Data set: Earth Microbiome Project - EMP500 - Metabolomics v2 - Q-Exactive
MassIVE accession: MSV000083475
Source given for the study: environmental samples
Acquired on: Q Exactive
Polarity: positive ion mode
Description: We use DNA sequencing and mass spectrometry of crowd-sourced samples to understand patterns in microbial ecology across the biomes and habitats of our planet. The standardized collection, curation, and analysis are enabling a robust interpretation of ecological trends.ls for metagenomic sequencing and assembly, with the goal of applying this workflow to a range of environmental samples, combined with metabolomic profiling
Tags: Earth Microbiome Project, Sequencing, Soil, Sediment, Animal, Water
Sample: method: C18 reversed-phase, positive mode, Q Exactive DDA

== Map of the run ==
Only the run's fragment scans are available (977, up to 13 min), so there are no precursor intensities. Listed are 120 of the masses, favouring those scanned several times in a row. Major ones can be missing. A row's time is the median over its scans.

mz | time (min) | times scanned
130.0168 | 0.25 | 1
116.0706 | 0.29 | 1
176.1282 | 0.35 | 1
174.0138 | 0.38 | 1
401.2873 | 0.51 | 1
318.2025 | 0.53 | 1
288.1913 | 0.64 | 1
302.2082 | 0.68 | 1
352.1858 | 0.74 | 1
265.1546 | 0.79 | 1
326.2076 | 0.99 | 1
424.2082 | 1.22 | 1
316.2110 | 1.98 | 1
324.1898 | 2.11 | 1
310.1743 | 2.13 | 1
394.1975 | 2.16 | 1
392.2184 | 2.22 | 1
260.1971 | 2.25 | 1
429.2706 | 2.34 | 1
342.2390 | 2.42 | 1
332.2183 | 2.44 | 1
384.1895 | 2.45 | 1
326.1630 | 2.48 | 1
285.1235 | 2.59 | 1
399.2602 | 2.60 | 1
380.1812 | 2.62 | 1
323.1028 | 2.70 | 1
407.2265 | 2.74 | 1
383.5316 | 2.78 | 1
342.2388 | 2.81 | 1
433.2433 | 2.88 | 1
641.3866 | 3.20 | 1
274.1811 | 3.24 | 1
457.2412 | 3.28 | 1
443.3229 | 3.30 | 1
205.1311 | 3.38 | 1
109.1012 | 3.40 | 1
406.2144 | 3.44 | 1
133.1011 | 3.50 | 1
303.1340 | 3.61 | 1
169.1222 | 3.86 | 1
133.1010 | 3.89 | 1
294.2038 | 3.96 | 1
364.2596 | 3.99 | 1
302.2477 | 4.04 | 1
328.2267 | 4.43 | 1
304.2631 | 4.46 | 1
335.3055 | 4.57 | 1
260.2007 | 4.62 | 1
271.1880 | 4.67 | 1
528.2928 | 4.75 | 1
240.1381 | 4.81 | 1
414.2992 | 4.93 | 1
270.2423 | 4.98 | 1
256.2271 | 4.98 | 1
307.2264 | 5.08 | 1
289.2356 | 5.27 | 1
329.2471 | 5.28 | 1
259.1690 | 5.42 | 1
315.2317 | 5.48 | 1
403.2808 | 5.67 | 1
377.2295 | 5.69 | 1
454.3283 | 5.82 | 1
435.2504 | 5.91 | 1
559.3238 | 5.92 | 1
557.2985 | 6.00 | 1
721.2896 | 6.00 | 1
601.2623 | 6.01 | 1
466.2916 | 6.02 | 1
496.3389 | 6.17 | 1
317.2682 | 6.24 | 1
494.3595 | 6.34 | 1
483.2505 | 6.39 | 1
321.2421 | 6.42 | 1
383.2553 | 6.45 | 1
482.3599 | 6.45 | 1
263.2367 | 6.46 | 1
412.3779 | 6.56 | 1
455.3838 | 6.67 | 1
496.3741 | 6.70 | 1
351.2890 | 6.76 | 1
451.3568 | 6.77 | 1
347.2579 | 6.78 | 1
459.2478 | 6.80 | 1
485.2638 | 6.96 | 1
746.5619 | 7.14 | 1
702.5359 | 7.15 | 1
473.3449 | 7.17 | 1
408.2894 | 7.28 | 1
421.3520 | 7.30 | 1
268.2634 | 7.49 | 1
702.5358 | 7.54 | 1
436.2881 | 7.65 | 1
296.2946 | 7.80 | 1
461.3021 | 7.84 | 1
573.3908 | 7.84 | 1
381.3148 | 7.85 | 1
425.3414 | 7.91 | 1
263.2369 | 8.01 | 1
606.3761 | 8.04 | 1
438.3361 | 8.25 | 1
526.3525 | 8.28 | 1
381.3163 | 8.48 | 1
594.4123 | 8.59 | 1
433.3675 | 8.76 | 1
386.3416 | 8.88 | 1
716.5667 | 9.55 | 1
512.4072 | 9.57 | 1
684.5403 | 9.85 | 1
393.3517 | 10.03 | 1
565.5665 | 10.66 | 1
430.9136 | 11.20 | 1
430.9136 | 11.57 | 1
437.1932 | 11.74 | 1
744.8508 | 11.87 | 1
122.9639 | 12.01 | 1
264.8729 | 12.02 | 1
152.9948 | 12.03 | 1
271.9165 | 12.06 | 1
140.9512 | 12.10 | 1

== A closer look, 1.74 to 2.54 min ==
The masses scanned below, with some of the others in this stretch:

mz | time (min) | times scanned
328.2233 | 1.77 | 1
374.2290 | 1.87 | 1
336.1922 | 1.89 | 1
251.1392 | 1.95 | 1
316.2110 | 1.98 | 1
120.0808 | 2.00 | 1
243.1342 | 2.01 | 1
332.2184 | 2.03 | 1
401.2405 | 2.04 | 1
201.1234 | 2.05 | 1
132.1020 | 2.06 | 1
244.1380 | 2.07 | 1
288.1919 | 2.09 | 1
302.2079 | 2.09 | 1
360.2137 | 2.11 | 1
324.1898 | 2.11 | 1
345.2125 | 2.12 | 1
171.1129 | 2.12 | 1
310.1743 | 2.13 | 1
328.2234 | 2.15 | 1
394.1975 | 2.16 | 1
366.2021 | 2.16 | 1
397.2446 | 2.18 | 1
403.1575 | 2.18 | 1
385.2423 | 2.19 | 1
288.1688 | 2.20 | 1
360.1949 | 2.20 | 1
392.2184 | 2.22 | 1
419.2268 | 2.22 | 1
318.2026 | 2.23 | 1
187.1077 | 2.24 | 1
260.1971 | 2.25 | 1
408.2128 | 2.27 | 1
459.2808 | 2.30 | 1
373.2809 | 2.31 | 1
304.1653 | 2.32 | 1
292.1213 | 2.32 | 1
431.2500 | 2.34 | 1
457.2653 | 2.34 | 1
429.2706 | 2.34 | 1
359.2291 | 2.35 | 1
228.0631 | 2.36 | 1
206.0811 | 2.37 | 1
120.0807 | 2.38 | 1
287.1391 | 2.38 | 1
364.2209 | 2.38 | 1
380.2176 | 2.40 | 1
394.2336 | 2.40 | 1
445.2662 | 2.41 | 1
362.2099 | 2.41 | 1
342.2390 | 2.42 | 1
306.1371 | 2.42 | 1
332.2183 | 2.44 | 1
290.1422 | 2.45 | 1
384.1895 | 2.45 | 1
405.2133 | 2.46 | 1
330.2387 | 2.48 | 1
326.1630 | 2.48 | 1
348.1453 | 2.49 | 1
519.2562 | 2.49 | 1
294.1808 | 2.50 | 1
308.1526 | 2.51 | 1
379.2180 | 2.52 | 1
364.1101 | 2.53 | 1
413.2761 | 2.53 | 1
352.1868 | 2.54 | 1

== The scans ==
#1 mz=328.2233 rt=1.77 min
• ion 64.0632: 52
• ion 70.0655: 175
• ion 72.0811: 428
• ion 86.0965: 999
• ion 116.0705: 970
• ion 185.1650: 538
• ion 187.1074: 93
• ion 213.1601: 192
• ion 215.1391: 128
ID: Likely formula C16H29N3O4 ([M+H]+, ion C16H30N3O4+). Confidence 0.99. Class: Carboxylic acids and derivatives.
Annotated peaks: 215.1391: C10H19N2O3+ loss of C6H11NO; 213.1601: C11H21N2O2+ loss of C5H9NO2; 187.1074: C8H15N2O3+ loss of C8H15NO; 185.1650: C10H21N2O+ loss of C6H9NO3; 116.0705: C5H10NO2+; 86.0965: C5H12N+; 72.0811: C4H10N+; 70.0655: C4H8N+
Candidates for C16H29N3O4 [M+H]+, with the chance of each: Ile-Val-Pro, CCC(C)C(N)C(=O)NC(C(=O)N1CCCC1C(=O)O)C(C)C 0.10; Val-Ile-Pro, CCC(C)C(NC(=O)C(N)C(C)C)C(=O)N1CCCC1C(=O)O 0.08; Leu-Val-Pro, CC(C)CC(N)C(=O)NC(C(=O)N1CCCC1C(=O)O)C(C)C 0.06; Val-Leu-Pro, CC(C)CC(NC(=O)C(N)C(C)C)C(=O)N1CCCC1C(=O)O 0.04; not listed 0.72

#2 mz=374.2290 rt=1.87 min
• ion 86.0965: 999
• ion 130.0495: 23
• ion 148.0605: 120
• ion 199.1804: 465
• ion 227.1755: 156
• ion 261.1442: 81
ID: Likely formula C17H31N3O6 ([M+H]+, ion C17H32N3O6+). Confidence 1.00.
Annotated peaks: 261.1442: C11H21N2O5+ loss of C6H11NO; 227.1755: C12H23N2O2+ loss of C5H9NO4; 199.1804: C11H23N2O+ loss of C6H9NO5; 148.0605: C5H10NO4+; 86.0965: C5H12N+
Candidates for C17H31N3O6 [M+H]+, with the chance of each: Ile-Ile-Glu, CCC(C)C(N)C(=O)NC(C(=O)NC(CCC(=O)O)C(=O)O)C(C)CC 0.06; Leu-Leu-Glu, CC(C)CC(N)C(=O)NC(CC(C)C)C(=O)NC(CCC(=O)O)C(=O)O 0.06; Ile-Leu-Glu, CCC(C)C(N)C(=O)NC(CC(C)C)C(=O)NC(CCC(=O)O)C(=O)O 0.05; not listed 0.83

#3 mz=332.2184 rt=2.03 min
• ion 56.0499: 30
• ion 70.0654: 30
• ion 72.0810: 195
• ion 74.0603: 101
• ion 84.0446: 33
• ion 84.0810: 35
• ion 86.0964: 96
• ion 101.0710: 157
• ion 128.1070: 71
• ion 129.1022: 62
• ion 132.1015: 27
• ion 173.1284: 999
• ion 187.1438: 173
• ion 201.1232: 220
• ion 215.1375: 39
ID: Likely formula C15H29N3O5 ([M+H]+, ion C15H30N3O5+). Confidence 0.98. Class: Carboxylic acids and derivatives.
Annotated peaks: 201.1232: C9H17N2O3+ loss of C6H13NO2; 187.1438: C9H19N2O2+ loss of C6H11NO3; 173.1284: C8H17N2O2+ loss of C7H13NO3; 129.1022: C6H13N2O+; 128.1070: C7H14NO+; 101.0710: C4H9N2O+; 86.0964: C5H12N+; 74.0603: C3H8NO+; 72.0810: C4H10N+
Candidates for C15H29N3O5 [M+H]+, with the chance of each: Thr-Val-Ile, CCC(C)C(NC(=O)C(NC(=O)C(N)C(C)O)C(C)C)C(=O)O 0.19; Thr-Val-Leu, CC(C)CC(NC(=O)C(NC(=O)C(N)C(C)O)C(C)C)C(=O)O 0.17; not listed 0.64

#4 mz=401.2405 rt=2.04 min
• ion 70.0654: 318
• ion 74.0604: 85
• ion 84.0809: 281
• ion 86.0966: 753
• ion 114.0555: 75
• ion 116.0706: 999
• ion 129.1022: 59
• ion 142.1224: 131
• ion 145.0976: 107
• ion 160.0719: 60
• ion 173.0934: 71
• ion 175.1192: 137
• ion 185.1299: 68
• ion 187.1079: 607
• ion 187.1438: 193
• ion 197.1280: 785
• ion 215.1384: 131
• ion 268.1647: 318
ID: Likely formula C18H32N4O6 ([M+H]+, ion C18H33N4O6+). Confidence 0.97. Class: Polypeptides.
Annotated peaks: 268.1647: C13H22N3O3+ loss of C5H11NO3; 215.1384: C10H19N2O3+ loss of C8H14N2O3; 197.1280: C10H17N2O2+; 187.1438: C9H19N2O2+; 187.1079: C8H15N2O3+; 175.1192: C6H15N4O2+; 160.0719: C5H10N3O3+; 145.0976: C6H13N2O2+; 142.1224: C8H16NO+; 129.1022: C6H13N2O+; 116.0706: C5H10NO2+; 114.0555: C5H8NO2+; 86.0966: C5H12N+; 84.0809: C5H10N+; 74.0604: C3H8NO+; 70.0654: C4H8N+
Candidates for C18H32N4O6 [M+H]+, with the chance of each: CC(C)CC(N)C(=O)NC(C(=O)NC(C)C(=O)N1CCCC1C(=O)O)C(C)O (in silico) 0.13; CCC(C)C(N)C(=O)NC(C(=O)NC(C)C(=O)N1CCCC1C(=O)O)C(C)O (in silico) 0.06; not listed 0.81

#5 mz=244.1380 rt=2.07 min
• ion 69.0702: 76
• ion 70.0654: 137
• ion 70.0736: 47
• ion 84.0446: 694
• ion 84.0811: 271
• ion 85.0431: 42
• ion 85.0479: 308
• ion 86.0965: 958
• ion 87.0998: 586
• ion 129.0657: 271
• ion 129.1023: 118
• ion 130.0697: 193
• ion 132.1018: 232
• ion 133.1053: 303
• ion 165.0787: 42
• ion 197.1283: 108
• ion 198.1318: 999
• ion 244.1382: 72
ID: Precursor loses CH2O2 to 198.1318. By mass alone: 132.1018 C6H14NO2+, 86.0965 C5H12N+, 84.0811 C5H10N+, 84.0446 C4H6NO+, 70.0654 C4H8N+, 69.0702 C5H9+. Often a marker: 86.0965 (leucine or isoleucine immonium), 84.0811 (lysine or pipecolate immonium), 84.0446 (glutamate or glutamine fragment); isomers are possible. No confident formula. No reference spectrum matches.

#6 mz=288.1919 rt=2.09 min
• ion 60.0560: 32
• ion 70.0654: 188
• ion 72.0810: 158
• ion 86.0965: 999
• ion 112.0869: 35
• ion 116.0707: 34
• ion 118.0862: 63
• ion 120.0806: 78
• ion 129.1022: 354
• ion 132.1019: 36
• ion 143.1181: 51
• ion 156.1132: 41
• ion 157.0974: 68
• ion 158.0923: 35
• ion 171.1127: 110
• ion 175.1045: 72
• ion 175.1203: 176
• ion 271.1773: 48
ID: [M+H]+ of C13H25N3O4; a weak lead is Ile-Gly-Val, CCC(C)C(N)C(=O)NCC(=O)NC(C(=O)O)C(C)C or something close to it. Confidence 0.54. Class: Polypeptides.
Annotated peaks: 171.1127: C8H15N2O2+ loss of C5H11NO2; 157.0974: C7H13N2O2+ loss of C6H13NO2; 156.1132: C7H14N3O+ loss of C6H12O3; 143.1181: C7H15N2O+ loss of C6H11NO3; 129.1022: C6H13N2O+ loss of C7H13NO3; 120.0806: C8H10N+; 118.0862: C5H12NO2+ loss of C8H14N2O2; 86.0965: C5H12N+; 72.0810: C4H10N+; 70.0654: C4H8N+

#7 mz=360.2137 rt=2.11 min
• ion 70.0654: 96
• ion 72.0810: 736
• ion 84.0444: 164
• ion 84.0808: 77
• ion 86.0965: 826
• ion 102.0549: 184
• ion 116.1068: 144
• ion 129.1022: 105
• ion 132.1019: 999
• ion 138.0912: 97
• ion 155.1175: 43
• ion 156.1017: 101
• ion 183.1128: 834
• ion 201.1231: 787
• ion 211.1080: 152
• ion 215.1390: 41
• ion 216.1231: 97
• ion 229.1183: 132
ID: [M+H]+ of C16H29N3O6; a weak lead is Glu-Val-Leu, CC(C)CC(NC(=O)C(NC(=O)C(N)CCC(=O)O)C(C)C)C(=O)O or something close to it. Confidence 0.52.
Annotated peaks: 229.1183: C10H17N2O4+ loss of C6H13NO2; 216.1231: C10H18NO4+ loss of C6H12N2O2; 215.1390: C10H19N2O3+ loss of C6H11NO3; 211.1080: C10H15N2O3+ loss of C6H15NO3; 201.1231: C9H17N2O3+ loss of C7H13NO3; 183.1128: C9H15N2O2+ loss of C7H15NO4; 156.1017: C8H14NO2+; 155.1175: C8H15N2O+; 138.0912: C8H12NO+; 132.1019: C6H14NO2+; 129.1022: C6H13N2O+; 116.1068: C6H14NO+; 102.0549: C4H8NO2+; 86.0965: C5H12N+; 84.0808: C5H10N+; 84.0444: C4H6NO+; 72.0810: C4H10N+; 70.0654: C4H8N+
Candidates for C16H29N3O6 [M+H]+, with the chance of each: Glu-Val-Leu, CC(C)CC(NC(=O)C(NC(=O)C(N)CCC(=O)O)C(C)C)C(=O)O 0.36; Glu-Val-Ile, CCC(C)C(NC(=O)C(NC(=O)C(N)CCC(=O)O)C(C)C)C(=O)O 0.05; not listed 0.59

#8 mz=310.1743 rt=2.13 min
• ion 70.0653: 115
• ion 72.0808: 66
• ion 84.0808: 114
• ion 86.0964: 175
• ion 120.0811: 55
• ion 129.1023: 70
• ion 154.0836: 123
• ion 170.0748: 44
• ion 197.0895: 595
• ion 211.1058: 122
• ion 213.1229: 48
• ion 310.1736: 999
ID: Elutes with scan 6, and the two masses fit one molecule, C13H25N3O4, as [M+H]+ there and [M+Na]+ here. That would make the ion C13H25N3NaO4+.
Annotated peaks: 310.1736: C13H25N3NaO4+ precursor; 213.1229: C10H17N2O3+ loss of C3H8NNaO; 211.1058: C8H16N2NaO3+ loss of C5H9NO; 197.0895: C7H14N2NaO3+ loss of C6H11NO; 154.0836: C6H13NNaO2+ loss of C7H12N2O2; 129.1023: C6H13N2O+ loss of C7H12NNaO3; 120.0811: C8H10N+; 86.0964: C5H12N+; 84.0808: C5H10N+; 72.0808: C4H10N+; 70.0653: C4H8N+

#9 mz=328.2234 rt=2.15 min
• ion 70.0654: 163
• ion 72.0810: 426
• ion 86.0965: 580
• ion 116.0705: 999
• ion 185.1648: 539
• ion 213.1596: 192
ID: Likely formula C16H29N3O4 ([M+H]+, ion C16H30N3O4+). Confidence 0.99. Class: Carboxylic acids and derivatives.
Annotated peaks: 213.1596: C11H21N2O2+ loss of C5H9NO2; 185.1648: C10H21N2O+ loss of C6H9NO3; 116.0705: C5H10NO2+; 86.0965: C5H12N+; 72.0810: C4H10N+; 70.0654: C4H8N+
Candidates for C16H29N3O4 [M+H]+, with the chance of each: Ile-Val-Pro, CCC(C)C(N)C(=O)NC(C(=O)N1CCCC1C(=O)O)C(C)C 0.10; Val-Ile-Pro, CCC(C)C(NC(=O)C(N)C(C)C)C(=O)N1CCCC1C(=O)O 0.08; Leu-Val-Pro, CC(C)CC(N)C(=O)NC(C(=O)N1CCCC1C(=O)O)C(C)C 0.06; Val-Leu-Pro, CC(C)CC(NC(=O)C(N)C(C)C)C(=O)N1CCCC1C(=O)O 0.04; not listed 0.72

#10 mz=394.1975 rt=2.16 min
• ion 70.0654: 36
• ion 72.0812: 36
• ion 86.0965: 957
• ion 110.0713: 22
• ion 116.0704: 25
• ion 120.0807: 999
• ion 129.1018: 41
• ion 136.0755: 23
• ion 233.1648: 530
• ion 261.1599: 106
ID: [M+H]+ of C19H27N3O6; a weak lead is Ile-Phe-Asp, CCC(C)C(N)C(=O)NC(Cc1ccccc1)C(=O)NC(CC(=O)O)C(=O)O or something close to it. Confidence 0.51. Class: Carboxylic acids and derivatives.
Annotated peaks: 261.1599: C15H21N2O2+ loss of C4H7NO4; 233.1648: C14H21N2O+ loss of C5H7NO5; 129.1018: C6H13N2O+; 120.0807: C8H10N+; 86.0965: C5H12N+

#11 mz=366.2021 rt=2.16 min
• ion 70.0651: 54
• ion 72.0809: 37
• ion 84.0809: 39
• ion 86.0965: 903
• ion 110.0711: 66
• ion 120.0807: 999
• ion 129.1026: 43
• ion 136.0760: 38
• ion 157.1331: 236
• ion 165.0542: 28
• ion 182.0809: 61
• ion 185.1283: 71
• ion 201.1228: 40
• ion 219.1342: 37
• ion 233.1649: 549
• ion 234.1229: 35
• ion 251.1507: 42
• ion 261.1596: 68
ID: [M+H]+ of C18H27N3O5; a weak lead is Phe-Leu-Ser, CC(C)CC(NC(=O)C(N)Cc1ccccc1)C(=O)NC(CO)C(=O)O or something close to it. Confidence 0.53. Class: Polypeptides.
Annotated peaks: 261.1596: C15H21N2O2+ loss of C3H7NO3; 233.1649: C14H21N2O+ loss of C4H7NO4; 185.1283: C9H17N2O2+ loss of C9H11NO3; 182.0809: C9H12NO3+ loss of C9H16N2O2; 157.1331: C8H17N2O+; 129.1026: C6H13N2O+; 120.0807: C8H10N+; 110.0711: C5H8N3+; 86.0965: C5H12N+; 70.0651: C4H8N+
Candidates for C18H27N3O5 [M+H]+, with the chance of each: Phe-Ile-Ser, CCC(C)C(NC(=O)C(N)Cc1ccccc1)C(=O)NC(CO)C(=O)O 0.17; Phe-Leu-Ser, CC(C)CC(NC(=O)C(N)Cc1ccccc1)C(=O)NC(CO)C(=O)O 0.17; Leu-Phe-Ser, CC(C)CC(N)C(=O)NC(Cc1ccccc1)C(=O)NC(CO)C(=O)O 0.03; not listed 0.63

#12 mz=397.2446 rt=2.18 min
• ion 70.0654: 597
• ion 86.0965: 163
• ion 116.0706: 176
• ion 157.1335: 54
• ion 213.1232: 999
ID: Likely formula C19H32N4O5 ([M+H]+, ion C19H33N4O5+). Confidence 0.99. Class: Polypeptides.
Annotated peaks: 213.1232: C10H17N2O3+ loss of C9H16N2O2; 157.1335: C8H17N2O+; 116.0706: C5H10NO2+; 86.0965: C5H12N+; 70.0654: C4H8N+
Candidates for C19H32N4O5 [M+H]+, with the chance of each: CC(C)CC(NC(=O)C(C)N)C(=O)N1CCCC1C(=O)N1CCCC1C(=O)O (in silico) 0.09; CCC(C)C(NC(=O)C(C)N)C(=O)N1CCCC1C(=O)N1CCCC1C(=O)O (in silico) 0.07; CC(C)CC(N)C(=O)NC(C)C(=O)N1CCCC1C(=O)N1CCCC1C(=O)O (in silico) 0.03; not listed 0.81

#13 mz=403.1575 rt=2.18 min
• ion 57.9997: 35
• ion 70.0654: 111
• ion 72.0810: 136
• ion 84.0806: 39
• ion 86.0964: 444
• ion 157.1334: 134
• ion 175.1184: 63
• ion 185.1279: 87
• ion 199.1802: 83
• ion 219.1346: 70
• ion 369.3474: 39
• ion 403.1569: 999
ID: By mass alone: 157.1334 C8H17N2O+, 86.0964 C5H12N+, 84.0806 C5H10N+, 72.0810 C4H10N+, 70.0654 C4H8N+. Often a marker: 86.0964 (leucine or isoleucine immonium), 70.0654 (proline immonium); isomers are possible. Tentative formulas, best first: C14H23N6O8+ 0.19. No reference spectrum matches.

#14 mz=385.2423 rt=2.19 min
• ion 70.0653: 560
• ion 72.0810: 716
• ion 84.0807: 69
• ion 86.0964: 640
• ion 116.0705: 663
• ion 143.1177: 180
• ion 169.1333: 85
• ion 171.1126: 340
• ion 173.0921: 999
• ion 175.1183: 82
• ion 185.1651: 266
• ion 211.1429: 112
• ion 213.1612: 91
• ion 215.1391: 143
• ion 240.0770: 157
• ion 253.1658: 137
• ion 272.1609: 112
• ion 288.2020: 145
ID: Likely formula C18H32N4O5 ([M+H]+, ion C18H33N4O5+). Confidence 0.86.
Annotated peaks: 272.1609: C12H22N3O4+ loss of C6H11NO; 253.1658: C12H21N4O2+ loss of C6H12O3; 215.1391: C10H19N2O3+ loss of C8H14N2O2; 185.1651: C10H21N2O+; 175.1183: C6H15N4O2+; 173.0921: C7H13N2O3+; 171.1126: C8H15N2O2+; 169.1333: C9H17N2O+; 143.1177: C7H15N2O+; 116.0705: C5H10NO2+; 86.0964: C5H12N+; 84.0807: C5H10N+; 72.0810: C4H10N+; 70.0653: C4H8N+
Candidates for C18H32N4O5 [M+H]+, with the chance of each: CC(C)CC(NC(=O)C(N)C(C)C)C(=O)N1CCCC1C(=O)NCC(=O)O 0.11; CCC(C)C(NC(=O)C(N)C(C)C)C(=O)N1CCCC1C(=O)NCC(=O)O (in silico) 0.04; not listed 0.85

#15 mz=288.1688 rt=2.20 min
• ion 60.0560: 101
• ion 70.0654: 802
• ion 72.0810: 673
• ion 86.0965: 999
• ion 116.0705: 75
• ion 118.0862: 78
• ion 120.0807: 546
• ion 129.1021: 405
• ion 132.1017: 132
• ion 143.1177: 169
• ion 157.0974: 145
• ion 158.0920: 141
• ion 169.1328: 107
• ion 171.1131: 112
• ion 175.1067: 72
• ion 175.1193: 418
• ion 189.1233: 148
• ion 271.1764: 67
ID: By mass alone: 171.1131 C8H15N2O2+, 158.0920 C6H12N3O2+, 157.0974 C7H13N2O2+, 143.1177 C7H15N2O+, 132.1017 C6H14NO2+, 129.1021 C6H13N2O+, 120.0807 C8H10N+, 118.0862 C5H12NO2+, 116.0705 C5H10NO2+, 86.0965 C5H12N+, 72.0810 C4H10N+, 70.0654 C4H8N+. Often a marker: 120.0807 (phenylalanine immonium), 86.0965 (leucine or isoleucine immonium), 70.0654 (proline immonium); isomers are possible. No confident formula. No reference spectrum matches.

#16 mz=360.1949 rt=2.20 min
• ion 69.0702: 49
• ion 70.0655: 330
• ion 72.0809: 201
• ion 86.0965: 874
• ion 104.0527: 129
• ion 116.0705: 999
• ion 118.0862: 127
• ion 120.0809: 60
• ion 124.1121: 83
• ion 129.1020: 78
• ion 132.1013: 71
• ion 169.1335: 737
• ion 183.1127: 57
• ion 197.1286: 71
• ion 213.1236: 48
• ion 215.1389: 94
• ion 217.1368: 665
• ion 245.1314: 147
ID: Likely formula C16H29N3O4S ([M+H]+, ion C16H30N3O4S+). Confidence 0.94. Class: Carboxylic acids and derivatives.
Annotated peaks: 245.1314: C11H21N2O2S+ loss of C5H9NO2; 217.1368: C10H21N2OS+ loss of C6H9NO3; 215.1389: C10H19N2O3+ loss of C6H11NOS; 213.1236: C10H17N2O3+ loss of C6H13NOS; 197.1286: C10H17N2O2+ loss of C6H13NO2S; 183.1127: C9H15N2O2+ loss of C7H15NO2S; 169.1335: C9H17N2O+ loss of C7H13NO3S; 132.1013: C6H14NO2+; 129.1020: C6H13N2O+; 124.1121: C8H14N+; 120.0809: C8H10N+; 118.0862: C5H12NO2+; 116.0705: C5H10NO2+; 104.0527: C4H10NS+; 86.0965: C5H12N+; 72.0809: C4H10N+; 70.0655: C4H8N+; 69.0702: C5H9+
Candidates for C16H29N3O4S [M+H]+, with the chance of each: Ile-Met-Pro, CCC(C)C(N)C(=O)NC(CCSC)C(=O)N1CCCC1C(=O)O 0.10; not listed 0.90

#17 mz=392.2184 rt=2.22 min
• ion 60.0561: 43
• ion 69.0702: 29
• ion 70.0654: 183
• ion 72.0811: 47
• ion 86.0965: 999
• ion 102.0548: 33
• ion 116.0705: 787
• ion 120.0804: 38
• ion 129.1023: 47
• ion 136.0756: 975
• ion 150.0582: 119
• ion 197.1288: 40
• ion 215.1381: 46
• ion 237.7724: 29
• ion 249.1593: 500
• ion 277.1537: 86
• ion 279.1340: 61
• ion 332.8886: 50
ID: Likely formula C20H29N3O5 ([M+H]+, ion C20H30N3O5+). Confidence 0.95. Class: Carboxylic acids and derivatives.
Annotated peaks: 279.1340: C14H19N2O4+ loss of C6H11NO; 277.1537: C15H21N2O3+ loss of C5H9NO2; 249.1593: C14H21N2O2+ loss of C6H9NO3; 215.1381: C10H19N2O3+ loss of C10H11NO2; 197.1288: C10H17N2O2+ loss of C10H13NO3; 136.0756: C8H10NO+; 129.1023: C6H13N2O+; 116.0705: C5H10NO2+; 86.0965: C5H12N+; 72.0811: C4H10N+; 70.0654: C4H8N+
Candidates for C20H29N3O5 [M+H]+, with the chance of each: Leu-Tyr-Pro, CC(C)CC(N)C(=O)NC(Cc1ccc(O)cc1)C(=O)N1CCCC1C(=O)O 0.20; Ile-Tyr-Pro, CCC(C)C(N)C(=O)NC(Cc1ccc(O)cc1)C(=O)N1CCCC1C(=O)O 0.11; not listed 0.69

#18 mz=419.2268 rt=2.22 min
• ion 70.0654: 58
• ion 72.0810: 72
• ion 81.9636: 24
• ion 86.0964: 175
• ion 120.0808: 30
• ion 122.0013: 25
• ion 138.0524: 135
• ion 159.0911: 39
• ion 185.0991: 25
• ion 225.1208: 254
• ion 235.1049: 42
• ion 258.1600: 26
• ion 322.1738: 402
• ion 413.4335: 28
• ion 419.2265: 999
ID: Elutes with scan 12, and together they fit one molecule, C19H32N4O5, as [M+H]+ there and [M+Na]+ here. That would make the ion C19H32N4NaO5+.
Annotated peaks: 419.2265: C19H32N4NaO5+ precursor; 322.1738: C14H25N3NaO4+ loss of C5H7NO; 258.1600: C15H20N3O+; 235.1049: C10H16N2NaO3+ loss of C9H16N2O2; 225.1208: C9H18N2NaO3+ loss of C10H14N2O2; 159.0911: C10H11N2+; 138.0524: C5H9NNaO2+; 120.0808: C8H10N+; 86.0964: C5H12N+; 72.0810: C4H10N+; 70.0654: C4H8N+

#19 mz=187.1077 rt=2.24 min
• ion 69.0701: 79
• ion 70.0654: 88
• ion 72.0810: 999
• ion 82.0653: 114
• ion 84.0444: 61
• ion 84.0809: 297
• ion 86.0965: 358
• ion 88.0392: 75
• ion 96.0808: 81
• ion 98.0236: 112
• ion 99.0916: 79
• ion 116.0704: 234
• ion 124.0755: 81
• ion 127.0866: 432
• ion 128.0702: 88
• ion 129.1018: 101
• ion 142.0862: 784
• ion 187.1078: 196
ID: Ion formula C8H15N2O3+; adduct and structure open. Confidence 0.99. Class: Carboxylic acids and derivatives.
Annotated peaks: 187.1078: C8H15N2O3+ precursor; 142.0862: C7H12NO2+ loss of CH3NO; 129.1018: C6H13N2O+ loss of C2H2O2; 128.0702: C6H10NO2+ loss of C2H5NO; 127.0866: C6H11N2O+ loss of C2H4O2; 124.0755: C7H10NO+ loss of CH5NO2; 116.0704: C5H10NO2+ loss of C3H5NO; 99.0916: C5H11N2+ loss of C3H4O3; 98.0236: C4H4NO2+ loss of C4H11NO; 96.0808: C6H10N+ loss of C2H5NO3; 88.0392: C3H6NO2+ loss of C5H9NO; 86.0965: C5H12N+ loss of C3H3NO3; 84.0809: C5H10N+ loss of C3H5NO3; 84.0444: C4H6NO+ loss of C4H9NO2; 82.0653: C5H8N+ loss of C3H7NO3; 72.0810: C4H10N+ loss of C4H5NO3; 70.0654: C4H8N+ loss of C4H7NO3; 69.0701: C5H9+ loss of C3H6N2O3
Candidates for C8H14N2O3 [M+H]+, with the chance of each: 2-(5,5-dimethyl-3-oxopiperazin-2-yl)acetic acid, CC1(C)CNC(CC(=O)O)C(=O)N1 0.14; not listed 0.86

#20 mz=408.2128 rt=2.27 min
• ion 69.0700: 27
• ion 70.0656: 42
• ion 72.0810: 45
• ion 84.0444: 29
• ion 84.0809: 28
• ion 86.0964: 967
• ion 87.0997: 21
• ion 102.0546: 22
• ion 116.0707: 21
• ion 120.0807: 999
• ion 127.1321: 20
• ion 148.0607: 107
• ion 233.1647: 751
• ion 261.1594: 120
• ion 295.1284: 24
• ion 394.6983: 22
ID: Likely formula C20H29N3O6 ([M+H]+, ion C20H30N3O6+). Confidence 1.00. Class: Polypeptides.
Annotated peaks: 261.1594: C15H21N2O2+ loss of C5H9NO4; 233.1647: C14H21N2O+ loss of C6H9NO5; 148.0607: C5H10NO4+; 120.0807: C8H10N+; 86.0964: C5H12N+; 72.0810: C4H10N+; 70.0656: C4H8N+
Candidates for C20H29N3O6 [M+H]+, with the chance of each: Leu-Phe-Glu, CC(C)CC(N)C(=O)NC(Cc1ccccc1)C(=O)NC(CCC(=O)O)C(=O)O 0.28; Ile-Phe-Glu, CCC(C)C(N)C(=O)NC(Cc1ccccc1)C(=O)NC(CCC(=O)O)C(=O)O 0.17; not listed 0.55

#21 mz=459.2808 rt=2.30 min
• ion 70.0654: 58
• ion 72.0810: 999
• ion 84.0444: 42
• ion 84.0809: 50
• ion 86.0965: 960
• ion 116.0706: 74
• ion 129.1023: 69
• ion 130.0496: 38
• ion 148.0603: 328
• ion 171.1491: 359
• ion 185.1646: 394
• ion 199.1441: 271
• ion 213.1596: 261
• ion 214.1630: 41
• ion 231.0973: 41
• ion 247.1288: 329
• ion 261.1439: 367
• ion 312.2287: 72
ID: Likely formula C21H38N4O7 ([M+H]+, ion C21H39N4O7+). Confidence 0.99. Class: Polypeptides.
Annotated peaks: 312.2287: C16H30N3O3+ loss of C5H9NO4; 261.1439: C11H21N2O5+ loss of C10H18N2O2; 247.1288: C10H19N2O5+; 231.0973: C9H15N2O5+; 213.1596: C11H21N2O2+; 199.1441: C10H19N2O2+; 185.1646: C10H21N2O+; 171.1491: C9H19N2O+; 148.0603: C5H10NO4+; 129.1023: C6H13N2O+; 116.0706: C5H10NO2+; 86.0965: C5H12N+; 84.0809: C5H10N+; 84.0444: C4H6NO+; 72.0810: C4H10N+; 70.0654: C4H8N+
Candidates for C21H38N4O7 [M+H]+, with the chance of each: CCC(C)C(NC(=O)C(NC(=O)C(N)C(C)C)C(C)C)C(=O)NC(CCC(=O)O)C(=O)O 0.14; CC(C)CC(NC(=O)C(NC(=O)C(N)C(C)C)C(C)C)C(=O)NC(CCC(=O)O)C(=O)O (in silico) 0.04; not listed 0.82

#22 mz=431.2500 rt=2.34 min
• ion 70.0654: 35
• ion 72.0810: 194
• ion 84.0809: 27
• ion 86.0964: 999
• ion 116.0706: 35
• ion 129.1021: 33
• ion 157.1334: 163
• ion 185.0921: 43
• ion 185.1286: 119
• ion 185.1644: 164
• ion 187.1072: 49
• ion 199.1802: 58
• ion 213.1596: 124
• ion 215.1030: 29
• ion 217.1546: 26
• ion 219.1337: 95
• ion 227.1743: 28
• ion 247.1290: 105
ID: Likely formula C19H34N4O7 ([M+H]+, ion C19H35N4O7+). Confidence 0.97. Class: Polypeptides.
Annotated peaks: 247.1290: C10H19N2O5+ loss of C9H16N2O2; 219.1337: C9H19N2O4+; 213.1596: C11H21N2O2+; 199.1802: C11H23N2O+; 187.1072: C8H15N2O3+; 185.1644: C10H21N2O+; 185.1286: C9H17N2O2+; 185.0921: C8H13N2O3+; 157.1334: C8H17N2O+; 86.0964: C5H12N+; 72.0810: C4H10N+

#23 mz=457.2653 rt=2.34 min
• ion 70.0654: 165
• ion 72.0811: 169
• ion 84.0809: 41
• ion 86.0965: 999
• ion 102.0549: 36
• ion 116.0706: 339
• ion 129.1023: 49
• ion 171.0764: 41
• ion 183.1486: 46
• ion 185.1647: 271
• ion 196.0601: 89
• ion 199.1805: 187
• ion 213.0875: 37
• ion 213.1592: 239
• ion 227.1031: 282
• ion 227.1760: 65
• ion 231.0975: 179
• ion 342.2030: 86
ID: Likely formula C21H36N4O7 ([M+H]+, ion C21H37N4O7+). Confidence 0.94.
Annotated peaks: 342.2030: C16H28N3O5+ loss of C5H9NO2; 231.0975: C9H15N2O5+; 227.1760: C12H23N2O2+; 227.1031: C10H15N2O4+; 213.1592: C11H21N2O2+; 199.1805: C11H23N2O+; 196.0601: C9H10NO4+; 185.1647: C10H21N2O+; 183.1486: C10H19N2O+; 171.0764: C7H11N2O3+; 129.1023: C6H13N2O+; 116.0706: C5H10NO2+; 86.0965: C5H12N+; 84.0809: C5H10N+; 72.0811: C4H10N+; 70.0654: C4H8N+
Candidates for C21H36N4O7 [M+H]+, with the chance of each: CC(C)CC(NC(=O)C(N)C(C)C)C(=O)NC(CCC(=O)O)C(=O)N1CCCC1C(=O)O (in silico) 0.08; CCC(C)C(NC(=O)C(N)C(C)C)C(=O)NC(CCC(=O)O)C(=O)N1CCCC1C(=O)O (in silico) 0.05; not listed 0.87

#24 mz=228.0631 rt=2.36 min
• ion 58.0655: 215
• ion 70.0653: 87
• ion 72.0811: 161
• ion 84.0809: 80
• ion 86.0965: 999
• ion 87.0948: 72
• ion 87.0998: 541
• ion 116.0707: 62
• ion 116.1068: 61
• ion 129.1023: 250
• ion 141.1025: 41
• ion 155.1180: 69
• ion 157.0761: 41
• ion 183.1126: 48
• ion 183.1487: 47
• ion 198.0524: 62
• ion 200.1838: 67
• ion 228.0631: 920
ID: Ion formula C11H11NNaO3+; adduct and structure open. Another ion of the same compound would help confirm this. Some main peaks are unassigned, so the spectrum may be mixed.

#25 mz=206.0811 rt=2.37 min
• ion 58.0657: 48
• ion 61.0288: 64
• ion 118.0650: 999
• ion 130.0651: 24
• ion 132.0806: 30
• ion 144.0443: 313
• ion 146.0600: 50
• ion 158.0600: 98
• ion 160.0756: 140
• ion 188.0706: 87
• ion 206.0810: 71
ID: Tentatively 1-(3-indolyl)-2R,3-dihydroxypropan-1-one, O=C(c1c[nH]c2ccccc12)C(O)CO (C11H11NO3, [M+H]+). Confidence 0.70. Class: Indoles and derivatives.
Annotated peaks: 206.0810: C11H12NO3+ precursor; 188.0706: C11H10NO2+ loss of H2O; 160.0756: C10H10NO+ loss of CH2O2; 158.0600: C10H8NO+ loss of CH4O2; 146.0600: C9H8NO+ loss of C2H4O2; 144.0443: C9H6NO+ loss of C2H6O2; 118.0650: C8H8N+ loss of C3H4O3; 61.0288: C2H5O2+ loss of C9H7NO; 58.0657: C3H8N+ loss of C8H4O3
Candidates for C11H11NO3 [M+H]+, with the chance of each: 1-(3-indolyl)-2R,3-dihydroxypropan-1-one, O=C(c1c[nH]c2ccccc12)C(O)CO 0.70; not listed 0.30

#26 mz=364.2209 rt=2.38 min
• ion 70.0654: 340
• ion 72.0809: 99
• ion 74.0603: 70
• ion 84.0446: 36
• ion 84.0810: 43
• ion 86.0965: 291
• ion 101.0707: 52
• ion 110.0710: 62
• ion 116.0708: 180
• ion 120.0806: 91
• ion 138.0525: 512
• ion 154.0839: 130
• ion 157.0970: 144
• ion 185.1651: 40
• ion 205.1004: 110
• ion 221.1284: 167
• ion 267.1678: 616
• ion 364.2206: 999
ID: Likely formula C17H31N3O4 ([M+Na]+, ion C17H31N3NaO4+). Confidence 0.94.
Annotated peaks: 364.2206: C17H31N3NaO4+ precursor; 267.1678: C12H24N2NaO3+ loss of C5H7NO; 221.1284: C12H17N2O2+; 185.1651: C10H21N2O+ loss of C7H10NNaO3; 157.0970: C7H13N2O2+; 154.0839: C6H13NNaO2+; 138.0525: C5H9NNaO2+; 120.0806: C8H10N+; 116.0708: C5H10NO2+; 110.0710: C5H8N3+; 101.0707: C4H9N2O+; 86.0965: C5H12N+; 84.0810: C5H10N+; 84.0446: C4H6NO+; 74.0603: C3H8NO+; 72.0809: C4H10N+; 70.0654: C4H8N+
Candidates for C17H31N3O4 [M+Na]+, with the chance of each: Ile-Leu-Pro, CCC(C)C(N)C(=O)NC(CC(C)C)C(=O)N1CCCC1C(=O)O 0.06; Ile-Ile-Pro, CCC(C)C(N)C(=O)NC(C(=O)N1CCCC1C(=O)O)C(C)CC 0.05; not listed 0.89

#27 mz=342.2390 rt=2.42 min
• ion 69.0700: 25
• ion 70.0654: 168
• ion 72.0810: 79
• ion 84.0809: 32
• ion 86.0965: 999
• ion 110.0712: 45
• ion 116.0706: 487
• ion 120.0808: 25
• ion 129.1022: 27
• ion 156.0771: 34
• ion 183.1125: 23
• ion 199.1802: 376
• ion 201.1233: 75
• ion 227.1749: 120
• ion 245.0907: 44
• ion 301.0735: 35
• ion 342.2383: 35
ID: Elutes with scan 26, and together they fit one molecule, C17H31N3O4, as [M+Na]+ there and [M+H]+ here. [M+H]+ of C17H31N3O4; a weak lead is Ile-Ile-Pro, CCC(C)C(N)C(=O)NC(C(=O)N1CCCC1C(=O)O)C(C)CC or something close to it. Confidence 0.52. Class: Carboxylic acids and derivatives.
Annotated peaks: 342.2383: C17H32N3O4+ precursor; 227.1749: C12H23N2O2+ loss of C5H9NO2; 201.1233: C9H17N2O3+ loss of C8H15NO; 199.1802: C11H23N2O+ loss of C6H9NO3; 116.0706: C5H10NO2+; 110.0712: C5H8N3+; 86.0965: C5H12N+; 72.0810: C4H10N+; 70.0654: C4H8N+
Candidates for C17H31N3O4 [M+H]+, with the chance of each: Ile-Ile-Pro, CCC(C)C(N)C(=O)NC(C(=O)N1CCCC1C(=O)O)C(C)CC 0.25; Ile-Leu-Pro, CCC(C)C(N)C(=O)NC(CC(C)C)C(=O)N1CCCC1C(=O)O 0.08; Leu-Ile-Pro, CCC(C)C(NC(=O)C(N)CC(C)C)C(=O)N1CCCC1C(=O)O 0.05; Leu-Leu-Pro, CC(C)CC(N)C(=O)NC(CC(C)C)C(=O)N1CCCC1C(=O)O 0.05; not listed 0.57

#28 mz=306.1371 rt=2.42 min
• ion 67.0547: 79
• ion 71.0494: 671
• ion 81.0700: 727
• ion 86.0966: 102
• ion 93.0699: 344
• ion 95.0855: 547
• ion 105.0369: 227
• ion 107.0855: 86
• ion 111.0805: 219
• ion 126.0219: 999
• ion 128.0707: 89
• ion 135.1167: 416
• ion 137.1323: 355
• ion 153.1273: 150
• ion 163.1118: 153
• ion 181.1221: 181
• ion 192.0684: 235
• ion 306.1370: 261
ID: Likely formula C13H23NO5S ([M+H]+, ion C13H24NO5S+). Confidence 0.83.
Annotated peaks: 306.1370: C13H24NO5S+ precursor; 192.0684: C7H14NO3S+ loss of C6H10O2; 181.1221: C11H17O2+ loss of C2H7NO3S; 163.1118: C11H15O+; 153.1273: C10H17O+ loss of C3H7NO4S; 137.1323: C10H17+ loss of C3H7NO5S; 135.1167: C10H15+ loss of C3H9NO5S; 128.0707: C6H10NO2+ loss of C7H14O3S; 126.0219: C2H8NO3S+ loss of C11H16O2; 111.0805: C7H11O+ loss of C6H13NO4S; 107.0855: C8H11+ loss of C5H13NO5S; 105.0369: C4H9OS+; 95.0855: C7H11+; 93.0699: C7H9+; 86.0966: C5H12N+; 81.0700: C6H9+; 71.0494: C4H7O+; 67.0547: C5H7+

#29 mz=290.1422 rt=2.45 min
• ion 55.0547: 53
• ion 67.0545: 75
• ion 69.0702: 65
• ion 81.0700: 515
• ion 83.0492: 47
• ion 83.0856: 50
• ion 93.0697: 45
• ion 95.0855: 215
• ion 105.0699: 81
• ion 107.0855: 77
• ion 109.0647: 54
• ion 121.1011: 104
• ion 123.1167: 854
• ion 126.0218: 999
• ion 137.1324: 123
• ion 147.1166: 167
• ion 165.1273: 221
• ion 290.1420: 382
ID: Ion formula C13H24NO4S+; adduct and structure open. Confidence 0.92.
Annotated peaks: 290.1420: C13H24NO4S+ precursor; 165.1273: C11H17O+ loss of C2H7NO3S; 147.1166: C11H15+; 137.1324: C10H17+ loss of C3H7NO4S; 126.0218: C2H8NO3S+ loss of C11H16O; 123.1167: C9H15+ loss of C4H9NO4S; 121.1011: C9H13+ loss of C4H11NO4S; 109.0647: C7H9O+ loss of C6H15NO3S; 107.0855: C8H11+ loss of C5H13NO4S; 105.0699: C8H9+; 95.0855: C7H11+ loss of C6H13NO4S; 93.0697: C7H9+ loss of C6H15NO4S; 83.0856: C6H11+; 83.0492: C5H7O+; 81.0700: C6H9+; 69.0702: C5H9+; 67.0545: C5H7+; 55.0547: C4H7+

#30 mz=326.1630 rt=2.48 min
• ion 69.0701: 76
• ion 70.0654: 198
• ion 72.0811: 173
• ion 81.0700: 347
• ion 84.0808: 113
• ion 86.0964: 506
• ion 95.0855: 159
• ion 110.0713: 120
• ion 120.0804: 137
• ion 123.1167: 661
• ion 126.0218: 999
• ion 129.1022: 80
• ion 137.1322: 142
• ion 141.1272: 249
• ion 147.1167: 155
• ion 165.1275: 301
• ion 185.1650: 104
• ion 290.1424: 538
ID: Likely formula C13H27NO6S ([M+H]+, ion C13H28NO6S+). Confidence 0.97. Class: Fatty Acyls.
Annotated peaks: 290.1424: C13H24NO4S+ loss of 2 H2O; 165.1275: C11H17O+; 147.1167: C11H15+; 141.1272: C9H17O+ loss of C4H11NO5S; 137.1322: C10H17+; 126.0218: C2H8NO3S+; 123.1167: C9H15+; 120.0804: C8H10N+; 95.0855: C7H11+; 86.0964: C5H12N+; 84.0808: C5H10N+; 81.0700: C6H9+; 72.0811: C4H10N+; 70.0654: C4H8N+; 69.0701: C5H9+

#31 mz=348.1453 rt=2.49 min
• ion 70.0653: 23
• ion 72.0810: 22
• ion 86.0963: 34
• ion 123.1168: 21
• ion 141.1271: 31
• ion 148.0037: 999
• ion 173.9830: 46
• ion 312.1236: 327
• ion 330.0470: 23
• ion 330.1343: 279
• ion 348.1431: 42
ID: Appears at about the same time as scan 30, and together they fit one molecule, C13H27NO6S, as [M+H]+ there and [M+Na]+ here. The ion is then C13H27NNaO6S+.
Annotated peaks: 348.1431: C13H27NNaO6S+ precursor; 330.1343: C13H25NNaO5S+ loss of H2O; 173.9830: C3H5NNaO4S+ loss of C10H22O2

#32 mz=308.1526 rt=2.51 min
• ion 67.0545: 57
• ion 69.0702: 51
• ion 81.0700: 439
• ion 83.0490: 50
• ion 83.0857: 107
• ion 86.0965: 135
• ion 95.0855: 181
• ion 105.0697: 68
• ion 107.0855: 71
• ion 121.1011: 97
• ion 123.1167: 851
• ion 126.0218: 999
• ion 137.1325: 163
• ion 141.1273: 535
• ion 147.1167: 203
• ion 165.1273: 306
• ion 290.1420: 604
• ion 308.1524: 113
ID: Comes out with scan 30, and the two masses fit one molecule, C13H27NO6S, as [M+H]+ there and [M+H-H2O]+ here. From this scan alone: A weak lead: FA 11:1;O amide of taurine, C13H25NO5S, [M+H]+. Confidence 0.52.
Annotated peaks: 308.1524: C13H26NO5S+ precursor; 290.1420: C13H24NO4S+ loss of H2O; 165.1273: C11H17O+; 147.1167: C11H15+; 141.1273: C9H17O+ loss of C4H9NO4S; 137.1325: C10H17+ loss of C3H9NO5S; 126.0218: C2H8NO3S+ loss of C11H18O2; 123.1167: C9H15+ loss of C4H11NO5S; 121.1011: C9H13+; 107.0855: C8H11+; 105.0697: C8H9+; 95.0855: C7H11+; 86.0965: C5H12N+; 83.0857: C6H11+; 83.0490: C5H7O+; 81.0700: C6H9+; 69.0702: C5H9+; 67.0545: C5H7+

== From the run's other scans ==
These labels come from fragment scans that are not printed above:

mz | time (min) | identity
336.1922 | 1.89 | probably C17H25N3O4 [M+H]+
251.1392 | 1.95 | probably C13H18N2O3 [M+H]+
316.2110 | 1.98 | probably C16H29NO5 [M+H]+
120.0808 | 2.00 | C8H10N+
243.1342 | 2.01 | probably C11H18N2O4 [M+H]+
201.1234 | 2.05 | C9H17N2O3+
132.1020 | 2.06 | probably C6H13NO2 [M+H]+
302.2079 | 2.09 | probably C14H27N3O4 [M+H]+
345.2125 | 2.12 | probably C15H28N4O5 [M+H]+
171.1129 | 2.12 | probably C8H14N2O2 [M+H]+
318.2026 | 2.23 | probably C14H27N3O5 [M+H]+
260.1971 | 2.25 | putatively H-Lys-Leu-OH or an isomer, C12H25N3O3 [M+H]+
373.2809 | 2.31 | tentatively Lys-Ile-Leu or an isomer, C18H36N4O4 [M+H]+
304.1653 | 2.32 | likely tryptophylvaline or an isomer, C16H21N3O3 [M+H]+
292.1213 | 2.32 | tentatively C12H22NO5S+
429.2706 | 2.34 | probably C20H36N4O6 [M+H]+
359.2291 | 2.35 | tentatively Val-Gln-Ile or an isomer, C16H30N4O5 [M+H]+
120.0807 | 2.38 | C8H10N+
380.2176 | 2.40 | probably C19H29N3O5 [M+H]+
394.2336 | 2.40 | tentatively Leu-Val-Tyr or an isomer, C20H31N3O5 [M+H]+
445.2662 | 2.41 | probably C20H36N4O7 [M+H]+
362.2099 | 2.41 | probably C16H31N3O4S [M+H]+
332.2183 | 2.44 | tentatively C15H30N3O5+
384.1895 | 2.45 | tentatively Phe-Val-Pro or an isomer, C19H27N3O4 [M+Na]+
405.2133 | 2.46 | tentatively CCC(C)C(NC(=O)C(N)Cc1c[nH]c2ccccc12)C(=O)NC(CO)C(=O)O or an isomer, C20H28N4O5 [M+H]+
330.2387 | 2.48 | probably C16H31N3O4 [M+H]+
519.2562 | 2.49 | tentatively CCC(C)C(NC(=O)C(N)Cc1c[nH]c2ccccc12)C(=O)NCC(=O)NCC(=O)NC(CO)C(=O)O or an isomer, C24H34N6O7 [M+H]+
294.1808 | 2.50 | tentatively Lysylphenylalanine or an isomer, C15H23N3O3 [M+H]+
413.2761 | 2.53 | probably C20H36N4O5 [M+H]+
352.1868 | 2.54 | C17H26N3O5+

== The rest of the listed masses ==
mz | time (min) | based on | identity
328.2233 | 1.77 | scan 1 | probably C16H29N3O4 [M+H]+
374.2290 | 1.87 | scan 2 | probably C17H31N3O6 [M+H]+
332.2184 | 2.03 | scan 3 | probably C15H29N3O5 [M+H]+
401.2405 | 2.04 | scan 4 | probably C18H32N4O6 [M+H]+
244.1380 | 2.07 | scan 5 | unassigned
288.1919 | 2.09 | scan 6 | tentatively Ile-Gly-Val or an isomer, C13H25N3O4 [M+H]+
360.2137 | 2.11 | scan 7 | tentatively Glu-Val-Leu or an isomer, C16H29N3O6 [M+H]+
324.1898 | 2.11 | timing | probably [M+Na]+ of the molecule that gives 302.2079 (C14H27N3O4)
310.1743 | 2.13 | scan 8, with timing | probably [M+Na]+ of the molecule that gives 288.1919 (tentatively Ile-Gly-Val or an isomer)
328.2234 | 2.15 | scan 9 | probably C16H29N3O4 [M+H]+
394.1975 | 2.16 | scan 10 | tentatively Ile-Phe-Asp or an isomer, C19H27N3O6 [M+H]+
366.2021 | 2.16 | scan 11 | tentatively Phe-Leu-Ser or an isomer, C18H27N3O5 [M+H]+
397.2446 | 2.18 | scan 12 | probably C19H32N4O5 [M+H]+
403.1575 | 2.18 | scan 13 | unassigned
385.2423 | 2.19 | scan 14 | probably C18H32N4O5 [M+H]+
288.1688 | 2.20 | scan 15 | unassigned
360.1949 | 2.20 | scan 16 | probably C16H29N3O4S [M+H]+
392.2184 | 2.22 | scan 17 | probably C20H29N3O5 [M+H]+
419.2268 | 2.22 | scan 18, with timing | probably [M+Na]+ of the molecule that gives 397.2446 (C19H32N4O5)
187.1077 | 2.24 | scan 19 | C8H15N2O3+
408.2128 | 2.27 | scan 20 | probably C20H29N3O6 [M+H]+
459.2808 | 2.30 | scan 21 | probably C21H38N4O7 [M+H]+
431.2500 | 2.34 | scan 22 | probably C19H34N4O7 [M+H]+
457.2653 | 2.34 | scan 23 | probably C21H36N4O7 [M+H]+
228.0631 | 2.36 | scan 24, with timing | probably [M+Na]+ of the molecule that gives 206.0811 (tentatively 1-(3-indolyl)-2R,3-dihydroxypropan-1-one)
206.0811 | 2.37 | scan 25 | tentatively 1-(3-indolyl)-2R,3-dihydroxypropan-1-one, C11H11NO3 [M+H]+
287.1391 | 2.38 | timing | probably [M+H-NH3]+ of the molecule that gives 304.1653 (likely tryptophylvaline or an isomer)
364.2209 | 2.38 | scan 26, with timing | probably [M+Na]+ of the molecule that gives 342.2390 (tentatively Ile-Ile-Pro or an isomer)
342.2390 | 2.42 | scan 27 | tentatively Ile-Ile-Pro or an isomer, C17H31N3O4 [M+H]+
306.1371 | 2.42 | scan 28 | probably C13H23NO5S [M+H]+
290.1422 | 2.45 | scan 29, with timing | probably [M+H-H2O]+ of the molecule that gives 308.1526 (tentatively FA 11:1;O amide of taurine)
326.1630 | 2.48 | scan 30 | probably C13H27NO6S [M+H]+
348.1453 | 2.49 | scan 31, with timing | probably [M+Na]+ of the molecule that gives 326.1630 (C13H27NO6S)
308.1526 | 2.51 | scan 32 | tentatively FA 11:1;O amide of taurine, C13H25NO5S [M+H]+
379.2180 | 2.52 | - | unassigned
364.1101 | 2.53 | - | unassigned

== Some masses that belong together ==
- At 2.09 min, 2 masses probably come from one molecule, tentatively Ile-Gly-Val or an isomer (C13H25N3O4): 288.1919 [M+H]+ and 310.1743 [M+Na]+.
- At 2.09 min, 2 masses probably come from one molecule, C14H27N3O4: 302.2079 [M+H]+ and 324.1898 [M+Na]+.
- At 2.18 min, 2 masses probably come from one molecule, C19H32N4O5: 397.2446 [M+H]+ and 419.2268 [M+Na]+.
- At 2.32 min, 2 masses probably come from one molecule, likely tryptophylvaline or an isomer (C16H21N3O3): 304.1653 [M+H]+ and 287.1391 [M+H-NH3]+.
- At 2.37 min, 2 masses probably come from one molecule, tentatively 1-(3-indolyl)-2R,3-dihydroxypropan-1-one (C11H11NO3): 206.0811 [M+H]+ and 228.0631 [M+Na]+.
- At 2.42 min, 2 masses probably come from one molecule, tentatively Ile-Ile-Pro or an isomer (C17H31N3O4): 342.2390 [M+H]+ and 364.2209 [M+Na]+.
- At 2.48 min, 2 masses probably come from one molecule, C13H27NO6S: 326.1630 [M+H]+ and 348.1453 [M+Na]+.
- At 2.51 min, 2 masses probably come from one molecule, tentatively FA 11:1;O amide of taurine (C13H25NO5S): 308.1526 [M+H]+ and 290.1422 [M+H-H2O]+.